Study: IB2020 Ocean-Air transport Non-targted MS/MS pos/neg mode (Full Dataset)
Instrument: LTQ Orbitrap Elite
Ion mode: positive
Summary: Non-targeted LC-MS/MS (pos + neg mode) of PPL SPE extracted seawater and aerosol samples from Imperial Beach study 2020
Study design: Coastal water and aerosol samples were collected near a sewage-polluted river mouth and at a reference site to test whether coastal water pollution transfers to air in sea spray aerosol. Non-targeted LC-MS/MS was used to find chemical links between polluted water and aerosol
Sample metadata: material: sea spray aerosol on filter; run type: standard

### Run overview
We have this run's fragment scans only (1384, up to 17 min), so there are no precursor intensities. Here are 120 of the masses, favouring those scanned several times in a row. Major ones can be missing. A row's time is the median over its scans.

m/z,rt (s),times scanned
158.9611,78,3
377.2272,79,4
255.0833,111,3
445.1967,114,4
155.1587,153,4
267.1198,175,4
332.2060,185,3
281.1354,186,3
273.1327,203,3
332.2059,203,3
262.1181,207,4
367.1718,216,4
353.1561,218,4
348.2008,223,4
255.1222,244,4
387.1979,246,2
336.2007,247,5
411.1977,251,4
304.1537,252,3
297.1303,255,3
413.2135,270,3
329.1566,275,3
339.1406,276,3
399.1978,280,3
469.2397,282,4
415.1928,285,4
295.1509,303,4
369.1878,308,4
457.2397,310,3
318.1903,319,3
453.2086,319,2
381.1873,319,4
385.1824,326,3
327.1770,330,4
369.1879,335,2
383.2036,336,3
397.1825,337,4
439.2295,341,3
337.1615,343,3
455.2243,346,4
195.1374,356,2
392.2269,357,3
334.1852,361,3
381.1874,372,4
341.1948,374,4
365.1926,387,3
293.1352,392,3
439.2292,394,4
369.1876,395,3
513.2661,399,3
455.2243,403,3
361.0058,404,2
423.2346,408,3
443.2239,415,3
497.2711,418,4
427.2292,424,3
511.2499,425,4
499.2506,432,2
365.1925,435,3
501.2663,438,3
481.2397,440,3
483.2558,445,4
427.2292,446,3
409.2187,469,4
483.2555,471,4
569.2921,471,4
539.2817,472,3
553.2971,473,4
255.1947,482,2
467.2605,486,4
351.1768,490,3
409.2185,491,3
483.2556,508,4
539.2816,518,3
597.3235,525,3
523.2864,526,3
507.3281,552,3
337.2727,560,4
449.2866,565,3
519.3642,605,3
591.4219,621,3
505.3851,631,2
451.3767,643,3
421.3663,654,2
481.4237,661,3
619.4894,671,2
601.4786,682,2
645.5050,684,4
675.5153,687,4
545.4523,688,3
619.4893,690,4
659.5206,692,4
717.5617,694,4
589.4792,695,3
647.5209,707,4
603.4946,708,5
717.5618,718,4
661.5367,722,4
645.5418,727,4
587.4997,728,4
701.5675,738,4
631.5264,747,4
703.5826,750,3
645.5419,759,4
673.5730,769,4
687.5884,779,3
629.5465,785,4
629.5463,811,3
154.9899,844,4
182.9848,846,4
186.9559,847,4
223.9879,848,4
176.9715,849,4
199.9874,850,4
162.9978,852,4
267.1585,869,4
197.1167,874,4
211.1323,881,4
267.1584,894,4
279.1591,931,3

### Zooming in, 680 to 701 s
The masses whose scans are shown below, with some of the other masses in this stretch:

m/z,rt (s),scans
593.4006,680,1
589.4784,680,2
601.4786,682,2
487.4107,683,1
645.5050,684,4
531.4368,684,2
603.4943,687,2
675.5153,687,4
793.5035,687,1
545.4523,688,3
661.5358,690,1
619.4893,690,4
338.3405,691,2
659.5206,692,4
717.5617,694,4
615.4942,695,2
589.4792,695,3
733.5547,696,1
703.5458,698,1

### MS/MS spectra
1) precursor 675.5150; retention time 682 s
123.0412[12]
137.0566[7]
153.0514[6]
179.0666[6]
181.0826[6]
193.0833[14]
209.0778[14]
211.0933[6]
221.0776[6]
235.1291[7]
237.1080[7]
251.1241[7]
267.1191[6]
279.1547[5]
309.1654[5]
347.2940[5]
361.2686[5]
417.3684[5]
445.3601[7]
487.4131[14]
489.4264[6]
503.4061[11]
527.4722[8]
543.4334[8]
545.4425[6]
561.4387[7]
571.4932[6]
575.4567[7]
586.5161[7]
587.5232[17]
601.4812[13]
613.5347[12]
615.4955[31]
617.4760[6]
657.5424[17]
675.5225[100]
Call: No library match. Formula: undetermined. Precursor loses C2H4O2 to 615.4955.

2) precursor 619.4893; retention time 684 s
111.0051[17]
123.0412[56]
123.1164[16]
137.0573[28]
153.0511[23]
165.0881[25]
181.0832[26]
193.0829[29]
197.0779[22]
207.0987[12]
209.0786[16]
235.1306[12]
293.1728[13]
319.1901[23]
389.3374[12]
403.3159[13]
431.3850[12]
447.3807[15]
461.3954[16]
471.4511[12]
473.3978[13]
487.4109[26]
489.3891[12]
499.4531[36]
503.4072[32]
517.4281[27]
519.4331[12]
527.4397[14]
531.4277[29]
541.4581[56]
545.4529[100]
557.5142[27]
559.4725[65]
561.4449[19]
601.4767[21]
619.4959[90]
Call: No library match. Formula: undetermined. Precursor loses H2O to 601.4767. Low-mass fragments fit 123.1164 C9H15+.

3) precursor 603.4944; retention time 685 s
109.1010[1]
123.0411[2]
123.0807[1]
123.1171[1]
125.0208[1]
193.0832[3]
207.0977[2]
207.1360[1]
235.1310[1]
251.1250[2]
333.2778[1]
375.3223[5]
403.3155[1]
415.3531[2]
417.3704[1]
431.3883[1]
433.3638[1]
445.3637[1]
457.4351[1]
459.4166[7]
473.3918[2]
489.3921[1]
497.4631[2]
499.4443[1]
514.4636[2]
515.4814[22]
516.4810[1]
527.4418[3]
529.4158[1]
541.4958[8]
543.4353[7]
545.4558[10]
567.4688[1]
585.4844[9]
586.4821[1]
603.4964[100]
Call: Ion C36H68NaO5+, likely [M+Na]+ of C36H68O5; structure open.
Peaks: 109.1010: C8H13+; 123.1171: C9H15+; 125.0208: C4H6NaO3+; 193.0832: C9H14NaO3+; 207.0977: C10H16NaO3+; 403.3155: C24H44NaO3+; 415.3531: C26H48NaO2+; 431.3883: C29H51O2+; 445.3637: C27H50NaO3+; 457.4351: C30H58NaO+; 473.3918: C29H54NaO3+; 489.3921: C29H54NaO4+; 499.4443: C32H60NaO2+; 541.4958: C35H66NaO2+ loss of CH2O3; 543.4353: C33H60NaO4+ loss of C3H8O; 585.4844: C36H66NaO4+ loss of H2O; 603.4964: C36H68NaO5+ precursor

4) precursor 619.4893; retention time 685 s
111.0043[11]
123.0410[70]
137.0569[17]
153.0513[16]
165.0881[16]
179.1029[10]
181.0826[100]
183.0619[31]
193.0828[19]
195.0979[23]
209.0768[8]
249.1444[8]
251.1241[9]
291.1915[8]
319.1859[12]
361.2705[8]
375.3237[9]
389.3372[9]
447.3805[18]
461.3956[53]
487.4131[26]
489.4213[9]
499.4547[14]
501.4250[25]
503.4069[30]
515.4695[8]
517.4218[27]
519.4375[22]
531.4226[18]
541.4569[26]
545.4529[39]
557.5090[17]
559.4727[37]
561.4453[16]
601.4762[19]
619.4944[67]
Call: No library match. Candidate ion formulas, none certain: C36H68NaO6+ 0.42. Precursor loses H2O to 601.4762.

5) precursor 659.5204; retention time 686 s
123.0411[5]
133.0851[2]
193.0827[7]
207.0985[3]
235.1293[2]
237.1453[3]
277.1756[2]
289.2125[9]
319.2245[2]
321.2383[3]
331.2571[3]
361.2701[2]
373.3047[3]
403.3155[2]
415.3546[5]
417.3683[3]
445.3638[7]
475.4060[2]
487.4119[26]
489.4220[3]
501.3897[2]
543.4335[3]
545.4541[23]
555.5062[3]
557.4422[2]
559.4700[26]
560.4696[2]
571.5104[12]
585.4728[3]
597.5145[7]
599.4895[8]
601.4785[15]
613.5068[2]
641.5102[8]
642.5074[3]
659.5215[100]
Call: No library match. Formula: undetermined. Precursor loses H2O to 641.5102.

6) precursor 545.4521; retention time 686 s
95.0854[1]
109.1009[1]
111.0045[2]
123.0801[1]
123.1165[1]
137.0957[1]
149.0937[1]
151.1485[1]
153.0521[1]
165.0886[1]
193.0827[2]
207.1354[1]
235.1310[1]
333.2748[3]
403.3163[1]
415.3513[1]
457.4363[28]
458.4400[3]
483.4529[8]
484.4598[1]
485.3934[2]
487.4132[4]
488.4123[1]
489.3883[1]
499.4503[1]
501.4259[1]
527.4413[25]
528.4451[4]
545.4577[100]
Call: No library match. Candidate ion formulas, none certain: C30H61N2O6+ 0.77; C33H62NaO4+ 0.18. The first would be C30H60N2O6 as [M+H]+. If C30H61N2O6+: fragment formulas: 527.4413 C30H59N2O5+, 485.3934 C27H53N2O5+, 483.4529 C29H59N2O3+, 457.4363 C27H57N2O3+, 333.2748 C17H37N2O4+, 193.0827 C6H13N2O5+. Precursor loses H2O to 527.4413.

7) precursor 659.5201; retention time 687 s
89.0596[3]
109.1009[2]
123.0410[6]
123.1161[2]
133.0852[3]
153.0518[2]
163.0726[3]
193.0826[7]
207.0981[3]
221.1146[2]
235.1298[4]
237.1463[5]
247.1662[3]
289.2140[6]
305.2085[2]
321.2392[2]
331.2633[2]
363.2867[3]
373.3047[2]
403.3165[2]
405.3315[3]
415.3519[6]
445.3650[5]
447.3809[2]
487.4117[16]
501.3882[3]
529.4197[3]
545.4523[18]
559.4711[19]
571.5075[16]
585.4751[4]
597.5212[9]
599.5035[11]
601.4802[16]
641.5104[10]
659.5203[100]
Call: Best ion formula, uncertain: C39H72NaO6+.
Peaks: 109.1009: C8H13+; 123.1161: C9H15+; 153.0518: C6H10NaO3+; 163.0726: C8H12NaO2+; 193.0826: C9H14NaO3+; 207.0981: C10H16NaO3+; 221.1146: C11H18NaO3+; 235.1298: C12H20NaO3+; 247.1662: C14H24NaO2+; 331.2633: C22H35O2+; 373.3047: C23H42NaO2+; 405.3315: C24H46NaO3+; 415.3519: C26H48NaO2+; 501.3882: C30H54NaO4+; 529.4197: C32H58NaO4+; 597.5212: C38H70NaO3+ loss of CH2O3; 641.5104: C39H70NaO5+ loss of H2O; 659.5203: C39H72NaO6+ precursor

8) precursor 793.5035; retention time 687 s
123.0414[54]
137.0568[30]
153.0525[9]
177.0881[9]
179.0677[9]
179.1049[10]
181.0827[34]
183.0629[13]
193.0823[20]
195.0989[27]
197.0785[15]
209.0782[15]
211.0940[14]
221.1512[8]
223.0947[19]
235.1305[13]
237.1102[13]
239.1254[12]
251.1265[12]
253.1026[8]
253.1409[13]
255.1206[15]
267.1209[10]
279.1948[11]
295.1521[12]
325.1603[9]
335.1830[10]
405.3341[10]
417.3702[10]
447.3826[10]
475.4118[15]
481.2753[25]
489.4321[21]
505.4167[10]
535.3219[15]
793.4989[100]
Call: Ion C42H74NaO12+, likely [M+Na]+ of C42H74O12; structure open. This scan alone may not settle the call.
Peaks: 137.0568: C6H10NaO2+; 153.0525: C6H10NaO3+; 177.0881: C9H14NaO2+; 179.0677: C8H12NaO3+; 181.0827: C8H14NaO3+; 183.0629: C7H12NaO4+; 193.0823: C9H14NaO3+; 195.0989: C9H16NaO3+; 197.0785: C8H14NaO4+; 209.0782: C9H14NaO4+; 211.0940: C9H16NaO4+; 253.1026: C11H18NaO5+; 279.1948: C17H27O3+; 325.1603: C15H26NaO6+; 489.4321: C32H57O3+; 793.4989: C42H74NaO12+ precursor

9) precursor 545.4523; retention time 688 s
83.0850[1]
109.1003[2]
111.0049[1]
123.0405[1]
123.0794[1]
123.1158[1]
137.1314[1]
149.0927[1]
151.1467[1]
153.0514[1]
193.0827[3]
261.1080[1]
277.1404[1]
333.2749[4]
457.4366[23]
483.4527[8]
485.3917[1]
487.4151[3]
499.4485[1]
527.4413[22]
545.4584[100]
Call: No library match. Candidate ion formulas, none certain: C30H61N2O6+ 0.80; C33H62NaO4+ 0.16. The first would be C30H60N2O6 as [M+H]+. If C30H61N2O6+: assigned product ions: 527.4413 C30H59N2O5+, 499.4485 C29H59N2O4+, 485.3917 C27H53N2O5+, 483.4527 C29H59N2O3+, 457.4366 C27H57N2O3+, 333.2749 C17H37N2O4+, 193.0827 C6H13N2O5+, 123.1158 C9H15+, 109.1003 C8H13+. Precursor loses H2O to 527.4413.

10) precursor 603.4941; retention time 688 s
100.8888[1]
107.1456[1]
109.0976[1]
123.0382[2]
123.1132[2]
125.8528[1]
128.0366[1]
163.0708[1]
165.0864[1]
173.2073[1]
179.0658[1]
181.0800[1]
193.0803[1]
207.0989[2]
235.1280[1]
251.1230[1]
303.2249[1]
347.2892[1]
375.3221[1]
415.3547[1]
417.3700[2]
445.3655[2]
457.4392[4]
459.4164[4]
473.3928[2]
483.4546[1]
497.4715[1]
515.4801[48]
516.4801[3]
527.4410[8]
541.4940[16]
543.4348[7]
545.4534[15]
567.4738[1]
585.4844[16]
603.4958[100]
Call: Ion C36H68NaO5+, likely [M+Na]+ of C36H68O5; structure open.
Peaks: 207.0989: C10H16NaO3+; 473.3928: C29H54NaO3+; 541.4940: C35H66NaO2+ loss of CH2O3; 543.4348: C33H60NaO4+ loss of C3H8O; 585.4844: C36H66NaO4+ loss of H2O; 603.4958: C36H68NaO5+ precursor

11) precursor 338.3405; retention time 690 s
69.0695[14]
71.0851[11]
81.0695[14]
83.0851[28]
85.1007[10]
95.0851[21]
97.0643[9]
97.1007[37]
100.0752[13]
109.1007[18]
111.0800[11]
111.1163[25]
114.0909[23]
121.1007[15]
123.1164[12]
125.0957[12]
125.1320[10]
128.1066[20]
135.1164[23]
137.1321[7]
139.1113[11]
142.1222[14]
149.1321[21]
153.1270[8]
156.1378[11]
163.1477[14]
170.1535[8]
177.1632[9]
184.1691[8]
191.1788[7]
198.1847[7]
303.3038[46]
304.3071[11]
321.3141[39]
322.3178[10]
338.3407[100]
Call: Lipid FA 22:1 amide (C22H43NO, [M+H]+), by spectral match. (fatty acid amide).
Peaks: 69.0695: C5H9+; 71.0851: C5H11+; 81.0695: C6H9+; 83.0851: C6H11+; 85.1007: C6H13+; 95.0851: C7H11+; 97.0643: C6H9O+; 97.1007: C7H13+; 100.0752: C5H10NO+; 109.1007: C8H13+; 111.0800: C7H11O+; 111.1163: C8H15+; 114.0909: C6H12NO+; 121.1007: C9H13+; 123.1164: C9H15+; 125.0957: C8H13O+; 125.1320: C9H17+; 128.1066: C7H14NO+; 135.1164: C10H15+; 137.1321: C10H17+; 139.1113: C9H15O+; 142.1222: C8H16NO+; 149.1321: C11H17+; 153.1270: C10H17O+; 156.1378: C9H18NO+; 163.1477: C12H19+; 170.1535: C10H20NO+; 177.1632: C13H21+; 184.1691: C11H22NO+; 198.1847: C12H24NO+; 303.3038: C22H39+ loss of H2O + NH3; 321.3141: C22H41O+ loss of NH3; 338.3407: C22H44NO+ precursor

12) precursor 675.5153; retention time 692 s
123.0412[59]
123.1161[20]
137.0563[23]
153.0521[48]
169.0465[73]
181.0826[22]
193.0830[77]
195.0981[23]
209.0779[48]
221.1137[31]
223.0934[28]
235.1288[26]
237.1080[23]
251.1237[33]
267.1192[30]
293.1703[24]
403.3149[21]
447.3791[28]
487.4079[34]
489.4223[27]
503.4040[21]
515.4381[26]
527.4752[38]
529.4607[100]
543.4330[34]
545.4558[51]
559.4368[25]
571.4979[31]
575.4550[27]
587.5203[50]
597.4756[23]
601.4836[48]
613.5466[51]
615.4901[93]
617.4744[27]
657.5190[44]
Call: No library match. Candidate ion formulas, none certain: C39H72NaO7+ 0.16. Precursor loses C2H4O2 to 615.4901. Low-mass fragments fit 123.1161 C9H15+.

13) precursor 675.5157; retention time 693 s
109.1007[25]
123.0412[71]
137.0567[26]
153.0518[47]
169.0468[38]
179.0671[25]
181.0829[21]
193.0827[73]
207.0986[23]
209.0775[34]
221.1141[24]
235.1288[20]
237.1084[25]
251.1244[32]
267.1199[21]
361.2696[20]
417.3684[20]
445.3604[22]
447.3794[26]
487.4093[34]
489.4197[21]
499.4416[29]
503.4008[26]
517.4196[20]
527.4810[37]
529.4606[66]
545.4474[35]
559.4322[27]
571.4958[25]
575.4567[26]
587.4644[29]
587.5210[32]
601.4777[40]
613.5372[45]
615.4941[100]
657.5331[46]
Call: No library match. Formula: undetermined. Precursor loses C2H4O2 to 615.4941, C6H10O4 to 529.4606. Low-mass fragments fit 109.1007 C8H13+.

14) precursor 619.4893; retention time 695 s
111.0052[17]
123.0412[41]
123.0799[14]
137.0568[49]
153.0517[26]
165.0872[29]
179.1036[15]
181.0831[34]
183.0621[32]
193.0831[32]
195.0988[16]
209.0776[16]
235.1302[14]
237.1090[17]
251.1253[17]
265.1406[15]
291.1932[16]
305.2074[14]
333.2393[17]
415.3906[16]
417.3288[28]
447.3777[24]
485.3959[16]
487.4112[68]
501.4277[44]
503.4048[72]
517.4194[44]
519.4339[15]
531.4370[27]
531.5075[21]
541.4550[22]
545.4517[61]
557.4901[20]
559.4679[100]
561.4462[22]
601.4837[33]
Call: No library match. Formula: undetermined. Precursor loses C2H4O2 to 559.4679.

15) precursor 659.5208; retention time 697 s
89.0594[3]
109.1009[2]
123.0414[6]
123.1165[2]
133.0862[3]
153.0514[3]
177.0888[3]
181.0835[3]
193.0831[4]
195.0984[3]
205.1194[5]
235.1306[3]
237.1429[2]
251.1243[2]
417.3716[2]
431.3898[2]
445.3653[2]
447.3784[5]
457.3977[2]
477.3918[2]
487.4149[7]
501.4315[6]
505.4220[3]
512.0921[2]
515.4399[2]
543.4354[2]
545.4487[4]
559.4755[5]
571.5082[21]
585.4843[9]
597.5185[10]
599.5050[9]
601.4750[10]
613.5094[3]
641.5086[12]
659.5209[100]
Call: Best ion formula, uncertain: C39H72NaO6+.
Peaks: 109.1009: C8H13+; 123.1165: C9H15+; 153.0514: C6H10NaO3+; 177.0888: C9H14NaO2+; 181.0835: C8H14NaO3+; 193.0831: C9H14NaO3+; 195.0984: C9H16NaO3+; 205.1194: C11H18NaO2+; 251.1243: C12H20NaO4+; 431.3898: C29H51O2+; 457.3977: C29H54NaO2+; 487.4149: C32H55O3+; 501.4315: C33H57O3+; 515.4399: C32H60NaO3+; 543.4354: C33H60NaO4+; 545.4487: C33H62NaO4+; 597.5185: C38H70NaO3+ loss of CH2O3; 599.5050: C39H67O4+; 601.4750: C36H66NaO5+ loss of C3H6O; 641.5086: C39H70NaO5+ loss of H2O; 659.5209: C39H72NaO6+ precursor

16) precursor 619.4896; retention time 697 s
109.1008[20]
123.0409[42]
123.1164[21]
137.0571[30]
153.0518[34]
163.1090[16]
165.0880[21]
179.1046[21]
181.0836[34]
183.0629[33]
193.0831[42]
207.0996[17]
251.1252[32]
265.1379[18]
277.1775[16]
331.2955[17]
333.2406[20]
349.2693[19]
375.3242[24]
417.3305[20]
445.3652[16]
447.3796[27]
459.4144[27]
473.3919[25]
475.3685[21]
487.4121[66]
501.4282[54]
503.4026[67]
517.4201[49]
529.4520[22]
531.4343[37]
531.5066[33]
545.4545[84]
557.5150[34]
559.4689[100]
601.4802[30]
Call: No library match. Candidate ion formulas, none certain: C36H68NaO6+ 0.42. Precursor loses H2O to 601.4802, C2H4O2 to 559.4689. Low-mass fragments fit 123.1164 C9H15+, 109.1008 C8H13+.

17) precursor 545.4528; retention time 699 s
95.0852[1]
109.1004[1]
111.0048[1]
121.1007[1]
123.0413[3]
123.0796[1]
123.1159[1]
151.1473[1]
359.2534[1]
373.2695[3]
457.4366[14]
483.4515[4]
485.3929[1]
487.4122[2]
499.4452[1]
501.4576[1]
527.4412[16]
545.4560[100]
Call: Best ion formula, uncertain: C33H62NaO4+.
Peaks: 95.0852: C7H11+; 109.1004: C8H13+; 111.0048: C3H4NaO3+; 121.1007: C9H13+; 123.1159: C9H15+; 151.1473: C11H19+; 359.2534: C21H36NaO3+; 373.2695: C22H38NaO3+; 483.4515: C32H60NaO+ loss of CH2O3; 485.3929: C30H54NaO3+ loss of C3H8O; 499.4452: C32H60NaO2+ loss of CH2O2; 527.4412: C33H60NaO3+ loss of H2O; 545.4560: C33H62NaO4+ precursor

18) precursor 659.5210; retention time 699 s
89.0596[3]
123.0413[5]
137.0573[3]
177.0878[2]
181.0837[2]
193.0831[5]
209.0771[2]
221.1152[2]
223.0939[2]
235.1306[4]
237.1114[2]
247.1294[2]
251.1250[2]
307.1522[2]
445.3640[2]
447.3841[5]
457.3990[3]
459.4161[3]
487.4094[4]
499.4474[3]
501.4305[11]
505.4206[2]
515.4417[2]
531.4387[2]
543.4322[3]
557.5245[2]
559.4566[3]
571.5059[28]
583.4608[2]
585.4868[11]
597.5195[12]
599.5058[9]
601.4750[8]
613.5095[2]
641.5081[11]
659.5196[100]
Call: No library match. Candidate ion formulas, none certain: C39H72NaO6+ 0.29. Precursor loses H2O to 641.5081. Low-mass fragments fit 89.0596 C4H9O2+.

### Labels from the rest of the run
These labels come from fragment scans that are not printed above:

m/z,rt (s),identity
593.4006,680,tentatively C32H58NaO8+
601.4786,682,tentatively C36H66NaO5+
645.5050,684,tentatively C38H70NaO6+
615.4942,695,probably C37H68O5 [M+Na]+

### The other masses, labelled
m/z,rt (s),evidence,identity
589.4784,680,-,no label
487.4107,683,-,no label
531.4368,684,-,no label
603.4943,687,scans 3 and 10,probably C36H68O5 [M+Na]+
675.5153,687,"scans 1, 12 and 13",no label
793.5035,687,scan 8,probably C42H74O12 [M+Na]+
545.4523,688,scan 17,tentatively C33H62NaO4+
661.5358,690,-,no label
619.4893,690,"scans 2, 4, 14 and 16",no label
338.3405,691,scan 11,"putatively FA 22:1 amide, C22H43NO [M+H]+, usually a lab contaminant"
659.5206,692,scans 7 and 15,tentatively C39H72NaO6+
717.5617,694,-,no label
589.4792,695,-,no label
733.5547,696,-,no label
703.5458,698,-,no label